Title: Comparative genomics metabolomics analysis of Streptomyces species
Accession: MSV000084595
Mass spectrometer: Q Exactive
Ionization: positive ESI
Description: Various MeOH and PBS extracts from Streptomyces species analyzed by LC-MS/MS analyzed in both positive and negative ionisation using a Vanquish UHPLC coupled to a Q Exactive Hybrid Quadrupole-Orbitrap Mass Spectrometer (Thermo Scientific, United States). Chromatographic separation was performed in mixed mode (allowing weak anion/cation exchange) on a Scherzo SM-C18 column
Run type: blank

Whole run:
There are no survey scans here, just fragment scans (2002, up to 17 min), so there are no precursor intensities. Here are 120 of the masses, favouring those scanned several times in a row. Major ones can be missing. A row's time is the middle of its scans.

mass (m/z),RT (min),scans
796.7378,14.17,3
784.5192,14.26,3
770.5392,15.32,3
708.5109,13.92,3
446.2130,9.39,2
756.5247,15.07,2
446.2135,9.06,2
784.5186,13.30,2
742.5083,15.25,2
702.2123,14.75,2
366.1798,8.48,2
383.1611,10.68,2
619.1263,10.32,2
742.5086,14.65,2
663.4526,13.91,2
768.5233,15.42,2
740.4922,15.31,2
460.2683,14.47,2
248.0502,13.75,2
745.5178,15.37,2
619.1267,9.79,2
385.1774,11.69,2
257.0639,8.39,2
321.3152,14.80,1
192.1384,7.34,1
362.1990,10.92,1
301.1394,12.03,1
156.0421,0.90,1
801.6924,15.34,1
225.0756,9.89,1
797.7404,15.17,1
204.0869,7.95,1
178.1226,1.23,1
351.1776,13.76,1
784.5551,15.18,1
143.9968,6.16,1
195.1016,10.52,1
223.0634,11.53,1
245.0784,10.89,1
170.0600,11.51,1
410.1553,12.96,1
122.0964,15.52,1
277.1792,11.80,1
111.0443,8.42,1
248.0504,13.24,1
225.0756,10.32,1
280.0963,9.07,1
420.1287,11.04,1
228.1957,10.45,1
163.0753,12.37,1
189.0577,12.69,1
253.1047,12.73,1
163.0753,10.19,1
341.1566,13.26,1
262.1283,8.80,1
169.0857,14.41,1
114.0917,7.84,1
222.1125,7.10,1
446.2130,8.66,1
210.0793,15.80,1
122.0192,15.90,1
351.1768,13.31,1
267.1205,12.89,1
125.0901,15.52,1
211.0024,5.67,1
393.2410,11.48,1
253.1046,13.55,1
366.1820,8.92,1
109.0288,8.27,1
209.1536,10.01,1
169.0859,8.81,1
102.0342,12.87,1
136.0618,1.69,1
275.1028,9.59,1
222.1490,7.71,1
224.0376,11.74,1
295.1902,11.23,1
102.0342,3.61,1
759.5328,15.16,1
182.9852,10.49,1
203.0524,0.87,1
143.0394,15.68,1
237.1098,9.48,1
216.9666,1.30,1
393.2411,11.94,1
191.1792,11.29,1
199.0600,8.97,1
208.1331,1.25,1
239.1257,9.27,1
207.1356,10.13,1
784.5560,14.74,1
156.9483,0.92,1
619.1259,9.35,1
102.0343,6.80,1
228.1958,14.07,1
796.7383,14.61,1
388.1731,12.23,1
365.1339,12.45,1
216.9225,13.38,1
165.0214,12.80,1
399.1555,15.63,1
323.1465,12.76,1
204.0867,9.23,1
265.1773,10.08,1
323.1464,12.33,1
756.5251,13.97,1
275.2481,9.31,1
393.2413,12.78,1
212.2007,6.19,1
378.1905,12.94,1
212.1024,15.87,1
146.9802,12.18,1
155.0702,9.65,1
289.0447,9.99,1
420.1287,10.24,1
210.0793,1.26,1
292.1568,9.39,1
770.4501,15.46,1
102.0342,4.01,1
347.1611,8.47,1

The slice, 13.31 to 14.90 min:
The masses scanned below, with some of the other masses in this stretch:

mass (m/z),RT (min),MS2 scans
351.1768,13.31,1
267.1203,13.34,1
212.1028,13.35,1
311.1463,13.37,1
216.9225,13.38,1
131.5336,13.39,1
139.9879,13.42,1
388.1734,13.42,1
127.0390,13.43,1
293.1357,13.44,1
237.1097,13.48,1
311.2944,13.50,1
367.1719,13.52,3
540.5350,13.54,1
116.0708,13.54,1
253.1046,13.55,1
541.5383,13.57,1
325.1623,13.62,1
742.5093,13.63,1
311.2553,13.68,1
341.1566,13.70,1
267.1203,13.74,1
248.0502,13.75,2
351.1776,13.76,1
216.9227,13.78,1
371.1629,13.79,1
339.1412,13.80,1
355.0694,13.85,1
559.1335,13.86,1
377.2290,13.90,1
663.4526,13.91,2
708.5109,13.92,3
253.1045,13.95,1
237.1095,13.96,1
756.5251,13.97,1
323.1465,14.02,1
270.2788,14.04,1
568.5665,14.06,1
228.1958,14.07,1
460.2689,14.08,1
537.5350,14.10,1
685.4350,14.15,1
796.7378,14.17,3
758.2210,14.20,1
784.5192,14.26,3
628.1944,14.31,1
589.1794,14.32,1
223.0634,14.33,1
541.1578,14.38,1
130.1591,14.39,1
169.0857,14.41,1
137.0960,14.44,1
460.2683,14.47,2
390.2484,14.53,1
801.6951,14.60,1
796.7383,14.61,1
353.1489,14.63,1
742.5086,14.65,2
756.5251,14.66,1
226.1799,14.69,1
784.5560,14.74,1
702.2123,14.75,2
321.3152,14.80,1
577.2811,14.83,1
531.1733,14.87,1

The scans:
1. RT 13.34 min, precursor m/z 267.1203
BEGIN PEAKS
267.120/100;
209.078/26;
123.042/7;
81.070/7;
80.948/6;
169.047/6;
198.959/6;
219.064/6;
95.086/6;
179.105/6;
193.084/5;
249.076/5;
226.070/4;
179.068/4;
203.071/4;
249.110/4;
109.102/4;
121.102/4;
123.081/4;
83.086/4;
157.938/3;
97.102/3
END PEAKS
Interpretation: Ion formula probably C12H20NaO5+. Confidence 0.82.
Annotated peaks: 267.120 precursor; 249.110 C12H18NaO4+ loss of H2O; 209.078 C9H14NaO4+ loss of C3H6O; 193.084 C9H14NaO3+ loss of C3H6O2; 179.105 C9H16NaO2+ loss of C3H4O3; 179.068 C8H12NaO3+ loss of C4H8O2; 169.047 C6H10NaO4+ loss of C6H10O; 123.081 C8H11O+ loss of C4H9NaO4; 123.042 C5H8NaO2+ loss of C7H12O3; 121.102 C9H13+ loss of C3H7NaO5; 109.102 C8H13+ loss of C4H7NaO5; 97.102 C7H13+ loss of C5H7NaO5; 95.086 C7H11+ loss of C5H9NaO5; 83.086 C6H11+ loss of C6H9NaO5; 81.070 C6H9+ loss of C6H11NaO5

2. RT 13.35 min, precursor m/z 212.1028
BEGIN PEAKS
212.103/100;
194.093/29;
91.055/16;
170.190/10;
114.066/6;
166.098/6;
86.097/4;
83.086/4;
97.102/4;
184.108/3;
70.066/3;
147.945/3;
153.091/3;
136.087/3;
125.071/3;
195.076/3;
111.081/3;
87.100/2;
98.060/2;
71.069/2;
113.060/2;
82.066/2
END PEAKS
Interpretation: Ion formula probably C9H14N3O3+. Confidence 0.81.
Annotated peaks: 212.103 precursor; 195.076 C9H11N2O3+ loss of NH3; 194.093 C9H12N3O2+ loss of H2O; 184.108 C8H14N3O2+ loss of CO; 166.098 C8H12N3O+ loss of CH2O2; 136.087 C7H10N3+ loss of C2H4O3; 125.071 C6H9N2O+ loss of C3H5NO2; 114.066 C4H8N3O+ loss of C5H6O2; 113.060 C6H9O2+ loss of C3H5N3O; 111.081 C7H11O+ loss of C2H3N3O2; 98.060 C5H8NO+ loss of C4H6N2O2; 97.102 C7H13+ loss of C2HN3O3; 91.055 C7H7+ loss of C2H7N3O3; 86.097 C5H12N+ loss of C4H2N2O3; 83.086 C6H11+ loss of C3H3N3O3; 82.066 C5H8N+ loss of C4H6N2O3; 70.066 C4H8N+ loss of C5H6N2O3

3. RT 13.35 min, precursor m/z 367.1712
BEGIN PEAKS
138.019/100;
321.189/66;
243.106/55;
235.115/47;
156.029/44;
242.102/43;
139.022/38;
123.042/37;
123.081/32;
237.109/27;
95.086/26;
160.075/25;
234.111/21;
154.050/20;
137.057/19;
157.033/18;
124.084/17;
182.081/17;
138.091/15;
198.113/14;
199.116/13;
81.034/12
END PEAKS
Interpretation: Ion formula probably C17H28NaO7+. This scan alone may not settle the call. Much of the strong signal is not assigned to this ion.

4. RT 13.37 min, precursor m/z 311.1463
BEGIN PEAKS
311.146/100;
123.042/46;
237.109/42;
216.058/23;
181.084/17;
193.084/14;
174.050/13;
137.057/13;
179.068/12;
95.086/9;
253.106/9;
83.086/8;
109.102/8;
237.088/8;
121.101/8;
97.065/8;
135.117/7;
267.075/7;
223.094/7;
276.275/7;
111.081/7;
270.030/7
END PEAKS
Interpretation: Ion formula probably C14H24NaO6+. Confidence 0.59.
Annotated peaks: 311.146 precursor; 253.106 C11H18NaO5+ loss of C3H6O; 237.109 C11H18NaO4+ loss of C3H6O2; 223.094 C10H16NaO4+ loss of C4H8O2; 193.084 C9H14NaO3+ loss of C5H10O3; 181.084 C8H14NaO3+ loss of C6H10O3; 179.068 C8H12NaO3+ loss of C6H12O3; 137.057 C6H10NaO2+ loss of C8H14O4; 135.117 C10H15+ loss of C4H9NaO6; 123.042 C5H8NaO2+ loss of C9H16O4; 121.101 C9H13+ loss of C5H11NaO6; 111.081 C7H11O+; 109.102 C8H13+; 97.065 C6H9O+; 95.086 C7H11+; 83.086 C6H11+

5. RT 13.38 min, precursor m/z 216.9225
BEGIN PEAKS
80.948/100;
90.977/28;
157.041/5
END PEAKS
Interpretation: Probably not a sample metabolite as such: salt cluster ion, C2H2O4ClNa4+. Confidence 0.97.

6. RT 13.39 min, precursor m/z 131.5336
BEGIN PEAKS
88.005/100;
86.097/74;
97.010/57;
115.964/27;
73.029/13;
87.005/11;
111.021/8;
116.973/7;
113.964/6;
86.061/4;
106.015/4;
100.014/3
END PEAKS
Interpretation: No formula scored well. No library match.

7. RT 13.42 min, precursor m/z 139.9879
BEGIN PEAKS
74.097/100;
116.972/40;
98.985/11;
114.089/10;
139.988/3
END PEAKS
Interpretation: Likely inorganic or metal-containing ion. This scan alone may not settle the call. Confidence 0.78.

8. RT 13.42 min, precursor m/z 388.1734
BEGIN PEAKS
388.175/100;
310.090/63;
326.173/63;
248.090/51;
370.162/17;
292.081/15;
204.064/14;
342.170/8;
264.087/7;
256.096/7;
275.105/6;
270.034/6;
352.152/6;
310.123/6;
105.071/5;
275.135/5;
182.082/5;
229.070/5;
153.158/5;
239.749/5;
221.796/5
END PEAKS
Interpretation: Ion C19H27NNaO6+, likely [M+Na]+ of C19H27NO6; structure open. Confidence 0.94.
Structure candidates for C19H27NO6 [M+Na]+, most likely first: Harzianic acid, CCCC=CC=CC(O)=C1C(=O)C(CC(O)(C(=O)O)C(C)C)N(C)C1=O 0.44; CCCC=CC=CC(O)=C1C(=O)NC(CC(O)(C(=O)O)C(C)CC)C1=O (in silico) 0.03; none of these 0.53
Annotated peaks: 388.175 precursor; 370.162 C19H25NNaO5+ loss of H2O; 326.173 C18H25NNaO3+ loss of CH2O3; 292.081 C12H15NNaO6+ loss of C7H12; 264.087 C13H14NO5+ loss of C6H13NaO; 248.090 C11H15NNaO4+ loss of C8H12O2; 229.070 C10H13O6+ loss of C9H14NNa; 204.064 C9H11NNaO3+ loss of C10H16O3; 182.082 C9H12NO3+; 105.071 C8H9+

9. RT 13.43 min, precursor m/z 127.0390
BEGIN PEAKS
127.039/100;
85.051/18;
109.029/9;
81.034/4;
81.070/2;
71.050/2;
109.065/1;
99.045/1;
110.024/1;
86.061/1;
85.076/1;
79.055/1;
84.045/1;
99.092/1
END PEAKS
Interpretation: The ion is C6H7O3+.

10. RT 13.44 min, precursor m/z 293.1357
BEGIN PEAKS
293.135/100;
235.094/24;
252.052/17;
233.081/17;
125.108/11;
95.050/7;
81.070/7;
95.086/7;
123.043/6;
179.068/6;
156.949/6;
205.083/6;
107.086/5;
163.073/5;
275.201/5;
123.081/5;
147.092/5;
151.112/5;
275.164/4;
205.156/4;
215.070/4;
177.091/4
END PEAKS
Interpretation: Ion formula probably C14H22NaO5+. Confidence 0.81.
Structure candidates for C14H22O5 [M+Na]+, most likely first: 2,2-dimethyl-5-octanoyl-1,3-dioxane-4,6-dione, CCCCCCCC(=O)C1C(=O)OC(C)(C)OC1=O 0.19; none of these 0.81
Annotated peaks: 293.135 precursor; 235.094 C11H16NaO4+ loss of C3H6O; 205.156 C12H22NaO+ loss of C2O4; 179.068 C8H12NaO3+ loss of C6H10O2; 177.091 C11H13O2+; 163.073 C8H12NaO2+ loss of C6H10O3; 151.112 C10H15O+ loss of C4H7NaO4; 123.081 C8H11O+ loss of C6H11NaO4; 123.043 C5H8NaO2+ loss of C9H14O3; 107.086 C8H11+ loss of C6H11NaO5; 95.086 C7H11+ loss of C7H11NaO5; 95.050 C6H7O+ loss of C8H15NaO4; 81.070 C6H9+

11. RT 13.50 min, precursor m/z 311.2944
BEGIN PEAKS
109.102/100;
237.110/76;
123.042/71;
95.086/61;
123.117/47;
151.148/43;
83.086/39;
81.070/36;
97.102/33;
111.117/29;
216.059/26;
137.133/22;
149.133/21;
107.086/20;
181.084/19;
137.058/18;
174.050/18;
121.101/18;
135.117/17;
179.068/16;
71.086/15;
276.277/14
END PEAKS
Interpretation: Ion C20H39O2+, likely [M+H]+ of C20H38O2; structure open. Confidence 0.75.
Annotated peaks: 151.148 C11H19+ loss of C9H20O2; 149.133 C11H17+; 137.133 C10H17+ loss of C10H22O2; 135.117 C10H15+; 123.117 C9H15+ loss of C11H24O2; 121.101 C9H13+; 111.117 C8H15+; 109.102 C8H13+; 107.086 C8H11+; 97.102 C7H13+; 95.086 C7H11+; 83.086 C6H11+; 81.070 C6H9+; 71.086 C5H11+

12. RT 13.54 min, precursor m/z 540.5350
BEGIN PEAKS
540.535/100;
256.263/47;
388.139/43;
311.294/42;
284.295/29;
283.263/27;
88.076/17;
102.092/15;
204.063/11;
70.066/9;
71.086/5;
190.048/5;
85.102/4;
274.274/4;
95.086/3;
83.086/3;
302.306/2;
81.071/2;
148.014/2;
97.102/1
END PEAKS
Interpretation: The ion is C34H70NO3+. Confidence 0.99.
Annotated peaks: 540.535 precursor; 311.294 C20H39O2+; 302.306 C18H40NO2+; 284.295 C18H38NO+; 283.263 C18H35O2+; 274.274 C16H36NO2+; 256.263 C16H34NO+; 102.092 C5H12NO+; 95.086 C7H11+; 88.076 C4H10NO+; 85.102 C6H13+; 83.086 C6H11+; 81.071 C6H9+; 71.086 C5H11+; 70.066 C4H8N+

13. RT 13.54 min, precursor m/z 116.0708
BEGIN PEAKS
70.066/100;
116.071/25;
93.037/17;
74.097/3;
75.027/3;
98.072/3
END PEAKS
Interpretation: [M+H]+ of C5H9NO2; a weak lead is Proline, O=C(O)C1CCCN1 or something close to it. Confidence 0.70.
Structure candidates for C5H9NO2 [M+H]+, most likely first: Proline, O=C(O)C1CCCN1 0.35; none of these 0.65
Annotated peaks: 116.071 precursor; 70.066 C4H8N+ loss of CH2O2

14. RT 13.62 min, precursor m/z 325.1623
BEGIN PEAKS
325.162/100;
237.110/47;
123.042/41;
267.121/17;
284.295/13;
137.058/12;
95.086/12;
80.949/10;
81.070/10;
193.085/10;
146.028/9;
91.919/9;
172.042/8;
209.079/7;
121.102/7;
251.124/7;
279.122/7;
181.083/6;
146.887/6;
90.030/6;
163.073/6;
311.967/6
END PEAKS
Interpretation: Ion formula probably C15H26NaO6+. Confidence 0.86.
Structure candidates for C15H26O6 [M+Na]+, most likely first: Tributyrin (C4:0), CCCC(=O)OCC(COC(=O)CCC)OC(=O)CCC 0.26; none of these 0.74
Annotated peaks: 325.162 precursor; 267.121 C12H20NaO5+ loss of C3H6O; 237.110 C11H18NaO4+ loss of C4H8O2; 209.079 C9H14NaO4+ loss of C6H12O2; 193.085 C9H14NaO3+ loss of C6H12O3; 181.083 C8H14NaO3+ loss of C7H12O3; 163.073 C8H12NaO2+ loss of C7H14O4; 137.058 C6H10NaO2+ loss of C9H16O4; 123.042 C5H8NaO2+; 121.102 C9H13+; 95.086 C7H11+; 81.070 C6H9+

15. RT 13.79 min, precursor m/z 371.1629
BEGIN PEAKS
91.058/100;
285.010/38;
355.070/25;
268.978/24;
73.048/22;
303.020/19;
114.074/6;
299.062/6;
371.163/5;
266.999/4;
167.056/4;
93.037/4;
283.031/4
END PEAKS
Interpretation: Likely siloxane background ion. Confidence 0.95.

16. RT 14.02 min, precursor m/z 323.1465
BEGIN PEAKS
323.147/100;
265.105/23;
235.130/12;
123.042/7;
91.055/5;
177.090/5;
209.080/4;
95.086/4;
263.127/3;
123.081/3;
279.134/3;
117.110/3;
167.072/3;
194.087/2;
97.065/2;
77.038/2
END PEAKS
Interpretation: Ion C15H24NaO6+, likely [M+Na]+ of C15H24O6; structure open. Confidence 0.93.
Annotated peaks: 323.147 precursor; 265.105 C12H18NaO5+ loss of C3H6O; 263.127 C13H20NaO4+ loss of C2H4O2; 235.130 C12H20NaO3+ loss of C3H4O3; 209.080 C9H14NaO4+ loss of C6H10O2; 177.090 C9H14NaO2+ loss of C6H10O4; 123.081 C8H11O+; 123.042 C5H8NaO2+; 97.065 C6H9O+; 95.086 C7H11+; 91.055 C7H7+; 77.038 C6H5+

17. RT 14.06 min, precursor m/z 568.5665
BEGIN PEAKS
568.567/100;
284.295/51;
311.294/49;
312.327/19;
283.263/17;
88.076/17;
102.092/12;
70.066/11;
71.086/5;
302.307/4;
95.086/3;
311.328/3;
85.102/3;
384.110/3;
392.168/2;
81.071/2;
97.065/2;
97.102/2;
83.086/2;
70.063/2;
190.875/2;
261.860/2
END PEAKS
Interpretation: The ion is C36H74NO3+. Confidence 0.99.
Annotated peaks: 568.567 precursor; 312.327 C20H42NO+; 311.294 C20H39O2+; 302.307 C18H40NO2+; 284.295 C18H38NO+; 283.263 C18H35O2+; 97.065 C6H9O+; 95.086 C7H11+; 85.102 C6H13+; 81.071 C6H9+; 71.086 C5H11+

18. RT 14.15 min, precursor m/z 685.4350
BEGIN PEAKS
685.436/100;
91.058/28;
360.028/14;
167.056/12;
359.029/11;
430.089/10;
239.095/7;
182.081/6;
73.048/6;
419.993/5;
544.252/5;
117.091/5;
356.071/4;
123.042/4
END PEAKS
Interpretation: Likely siloxane background ion. Confidence 0.95.

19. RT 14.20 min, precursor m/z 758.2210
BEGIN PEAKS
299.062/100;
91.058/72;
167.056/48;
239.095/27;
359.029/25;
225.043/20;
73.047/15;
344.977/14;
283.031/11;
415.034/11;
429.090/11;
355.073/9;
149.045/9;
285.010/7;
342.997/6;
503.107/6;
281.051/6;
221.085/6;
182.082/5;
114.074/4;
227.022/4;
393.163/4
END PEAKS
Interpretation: Likely siloxane background ion. Confidence 0.95.

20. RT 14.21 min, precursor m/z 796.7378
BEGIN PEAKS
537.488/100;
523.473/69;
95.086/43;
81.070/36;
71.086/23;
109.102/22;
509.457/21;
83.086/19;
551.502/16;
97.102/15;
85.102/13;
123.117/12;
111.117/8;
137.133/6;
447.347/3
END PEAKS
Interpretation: triacylglycerol; TG 46:0; C49H94O6; [M+NH4]+. Sum composition; the individual chains are not resolved.
Annotated peaks: 537.488 C34H65O4+; 523.473 C33H63O4+; 509.457 C32H61O4+; 137.133 C10H17+; 123.117 C9H15+; 111.117 C8H15+; 109.102 C8H13+; 97.102 C7H13+; 95.086 C7H11+; 85.102 C6H13+; 83.086 C6H11+; 81.070 C6H9+; 71.086 C5H11+

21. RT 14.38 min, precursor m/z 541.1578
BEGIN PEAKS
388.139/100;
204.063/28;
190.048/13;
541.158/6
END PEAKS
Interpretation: Formula candidates: C28H26N2NaO8+, score 0.42. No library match.

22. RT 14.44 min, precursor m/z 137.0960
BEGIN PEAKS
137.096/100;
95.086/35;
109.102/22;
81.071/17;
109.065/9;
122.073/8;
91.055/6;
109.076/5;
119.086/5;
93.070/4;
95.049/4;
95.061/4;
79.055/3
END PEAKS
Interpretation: The ion is C9H13O+. Confidence 1.00.
Structure candidates for C9H12O [M+H]+, most likely first: 4-Ethyl-2-methylphenol, CCc1ccc(O)c(C)c1 0.05; 2-Ethyl-6-methylphenol, CCc1cccc(C)c1O 0.04; Cc1ccc(C(C)O)cc1 0.04; 2-Ethyl-4-methylphenol, CCc1cc(C)ccc1O 0.03; none of these 0.84
Annotated peaks: 137.096 precursor; 122.073 C8H10O+•; 119.086 C9H11+ loss of H2O; 109.102 C8H13+ loss of CO; 109.065 C7H9O+ loss of C2H4; 95.086 C7H11+ loss of C2H2O; 95.049 C6H7O+ loss of C3H6; 93.070 C7H9+ loss of C2H4O; 91.055 C7H7+ loss of C2H6O; 81.071 C6H9+ loss of C3H4O; 79.055 C6H7+ loss of C3H6O

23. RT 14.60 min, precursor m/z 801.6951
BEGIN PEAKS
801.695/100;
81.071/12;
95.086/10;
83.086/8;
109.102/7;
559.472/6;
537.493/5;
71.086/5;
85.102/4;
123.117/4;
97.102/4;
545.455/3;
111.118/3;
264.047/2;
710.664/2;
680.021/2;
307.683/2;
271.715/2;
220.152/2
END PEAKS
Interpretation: By mass alone: 123.117 C9H15+, 109.102 C8H13+, 97.102 C7H13+, 95.086 C7H11+, 85.102 C6H13+, 71.086 C5H11+. No formula scored well. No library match.

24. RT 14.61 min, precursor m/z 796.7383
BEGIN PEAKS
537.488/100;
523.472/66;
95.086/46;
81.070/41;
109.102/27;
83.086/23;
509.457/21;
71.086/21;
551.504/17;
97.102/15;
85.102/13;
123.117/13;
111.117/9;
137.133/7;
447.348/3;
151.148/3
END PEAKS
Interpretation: Lipid: TG 46:0 (C49H94O6, [M+NH4]+).
Annotated peaks: 551.504 C35H67O4+; 537.488 C34H65O4+; 523.472 C33H63O4+; 509.457 C32H61O4+; 137.133 C10H17+; 123.117 C9H15+; 111.117 C8H15+; 109.102 C8H13+; 97.102 C7H13+; 95.086 C7H11+; 85.102 C6H13+; 83.086 C6H11+; 81.070 C6H9+; 71.086 C5H11+

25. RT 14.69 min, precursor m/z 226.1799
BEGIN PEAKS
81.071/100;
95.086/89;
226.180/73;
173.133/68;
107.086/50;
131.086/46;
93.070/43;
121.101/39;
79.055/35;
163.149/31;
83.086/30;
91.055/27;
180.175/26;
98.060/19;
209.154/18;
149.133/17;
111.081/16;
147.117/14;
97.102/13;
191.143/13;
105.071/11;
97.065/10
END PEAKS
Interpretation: Level 3: related to the [M+H-H2O]+ ion of Brassylic acid, O=C(O)CCCCCCCCCCCC(=O)O, with +HN -O (-0.9840 Da). Ion formula C13H24NO2+. Most simply O replaced by NH (such as acid to amide), position undetermined. Treat the relationship as a lead only.
Annotated peaks: 226.180 precursor; 209.154 C13H21O2+ loss of NH3; 191.143 C13H19O+ loss of H2O + NH3; 180.175 C12H22N+ loss of CH2O2; 173.133 C13H17+ loss of 2 H2O + NH3; 163.149 C12H19+ loss of CH5NO2; 149.133 C11H17+ loss of C2H7NO2; 147.117 C11H15+; 131.086 C10H11+; 121.101 C9H13+ loss of C4H11NO2; 111.081 C7H11O+ loss of C6H13NO; 107.086 C8H11+ loss of C5H13NO2; 105.071 C8H9+; 97.102 C7H13+ loss of C6H11NO2; 97.065 C6H9O+ loss of C7H15NO; 95.086 C7H11+ loss of C6H13NO2; 93.070 C7H9+ loss of C6H15NO2; 91.055 C7H7+; 83.086 C6H11+ loss of C7H13NO2; 81.071 C6H9+ loss of C7H15NO2; 79.055 C6H7+ loss of C7H17NO2

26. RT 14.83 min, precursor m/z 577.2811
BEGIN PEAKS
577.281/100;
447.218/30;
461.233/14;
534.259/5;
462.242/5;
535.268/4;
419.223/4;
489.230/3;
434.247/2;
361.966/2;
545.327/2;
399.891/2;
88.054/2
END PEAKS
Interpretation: Formula candidates: C34H41O8+, score 0.12. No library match.

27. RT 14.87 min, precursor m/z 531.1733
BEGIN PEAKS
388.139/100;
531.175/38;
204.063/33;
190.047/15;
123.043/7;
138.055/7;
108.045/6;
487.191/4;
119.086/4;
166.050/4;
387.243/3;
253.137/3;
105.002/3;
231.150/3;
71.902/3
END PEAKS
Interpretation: By mass alone: 138.055 C7H8NO2+, 108.045 C6H6NO+. No formula scored well. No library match.

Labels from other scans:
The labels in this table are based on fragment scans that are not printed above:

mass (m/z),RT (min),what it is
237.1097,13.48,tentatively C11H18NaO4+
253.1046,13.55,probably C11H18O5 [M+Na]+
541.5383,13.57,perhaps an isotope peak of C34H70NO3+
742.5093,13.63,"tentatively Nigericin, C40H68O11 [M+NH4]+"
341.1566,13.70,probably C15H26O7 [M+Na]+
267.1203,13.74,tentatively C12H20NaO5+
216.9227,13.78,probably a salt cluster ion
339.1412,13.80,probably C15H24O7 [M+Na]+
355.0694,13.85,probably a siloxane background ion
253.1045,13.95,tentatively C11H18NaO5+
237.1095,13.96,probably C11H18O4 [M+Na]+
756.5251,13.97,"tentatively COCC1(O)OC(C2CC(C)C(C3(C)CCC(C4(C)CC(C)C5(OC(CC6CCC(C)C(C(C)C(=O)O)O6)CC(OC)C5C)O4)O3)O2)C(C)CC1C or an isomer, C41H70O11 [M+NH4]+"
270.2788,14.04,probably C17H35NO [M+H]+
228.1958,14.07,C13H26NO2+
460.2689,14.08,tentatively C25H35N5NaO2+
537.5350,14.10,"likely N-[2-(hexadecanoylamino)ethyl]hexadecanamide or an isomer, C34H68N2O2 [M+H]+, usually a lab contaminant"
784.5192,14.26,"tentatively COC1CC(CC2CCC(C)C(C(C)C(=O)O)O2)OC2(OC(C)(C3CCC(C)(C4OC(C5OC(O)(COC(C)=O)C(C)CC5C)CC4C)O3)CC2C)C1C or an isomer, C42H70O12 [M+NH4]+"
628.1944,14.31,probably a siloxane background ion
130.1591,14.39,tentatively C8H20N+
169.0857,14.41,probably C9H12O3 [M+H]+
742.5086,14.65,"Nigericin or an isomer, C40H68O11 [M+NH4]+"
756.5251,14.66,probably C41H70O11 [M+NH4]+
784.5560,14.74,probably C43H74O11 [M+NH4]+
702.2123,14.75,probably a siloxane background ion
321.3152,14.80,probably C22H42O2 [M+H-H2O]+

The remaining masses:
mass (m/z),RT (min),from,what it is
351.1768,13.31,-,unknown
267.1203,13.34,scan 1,tentatively C12H20NaO5+
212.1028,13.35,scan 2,tentatively C9H14N3O3+
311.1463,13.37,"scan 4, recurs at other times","tentatively C14H24NaO6+ (perhaps background, or a peak's tail)"
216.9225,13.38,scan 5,probably a salt cluster ion
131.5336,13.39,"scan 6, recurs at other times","unknown (perhaps background, or a peak's tail)"
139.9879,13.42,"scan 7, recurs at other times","probably an inorganic or metal-containing ion (perhaps background, or a peak's tail)"
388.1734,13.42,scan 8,probably C19H27NO6 [M+Na]+
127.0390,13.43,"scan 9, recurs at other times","probably C6H7O3+ (perhaps background, or a peak's tail)"
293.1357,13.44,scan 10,tentatively C14H22NaO5+
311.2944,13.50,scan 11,probably C20H38O2 [M+H]+
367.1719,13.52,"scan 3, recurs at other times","tentatively C17H28NaO7+ (the spectrum may be mixed) (perhaps background, or a peak's tail)"
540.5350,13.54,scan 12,C34H70NO3+
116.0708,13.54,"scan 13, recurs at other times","tentatively Proline or an isomer, C5H9NO2 [M+H]+ (perhaps background, or a peak's tail)"
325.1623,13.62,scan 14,tentatively C15H26NaO6+
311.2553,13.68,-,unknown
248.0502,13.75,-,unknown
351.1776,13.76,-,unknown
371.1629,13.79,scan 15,probably a siloxane background ion
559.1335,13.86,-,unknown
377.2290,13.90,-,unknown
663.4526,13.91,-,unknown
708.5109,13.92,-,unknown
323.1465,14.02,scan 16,probably C15H24O6 [M+Na]+
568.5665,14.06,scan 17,C36H74NO3+
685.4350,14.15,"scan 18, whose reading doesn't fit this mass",unknown
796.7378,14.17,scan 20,"TG 46:0, C49H94O6 [M+NH4]+"
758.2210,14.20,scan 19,probably a siloxane background ion
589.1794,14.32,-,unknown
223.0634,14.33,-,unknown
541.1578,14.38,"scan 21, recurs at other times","unknown (perhaps background, or a peak's tail)"
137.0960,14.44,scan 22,C9H13O+
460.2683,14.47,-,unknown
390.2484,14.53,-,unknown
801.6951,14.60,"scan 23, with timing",probably [M+Na]+ of the molecule that gives 796.7383 (TG 46:0)
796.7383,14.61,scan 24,"TG 46:0, C49H94O6 [M+NH4]+"
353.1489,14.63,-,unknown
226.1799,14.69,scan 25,C13H24NO2+
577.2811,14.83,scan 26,unknown
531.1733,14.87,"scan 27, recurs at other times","unknown (perhaps background, or a peak's tail)"

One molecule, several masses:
- At 14.61 min, 2 masses probably come from one molecule, TG 46:0 (C49H94O6): 796.7383 [M+NH4]+ and 801.6951 [M+Na]+.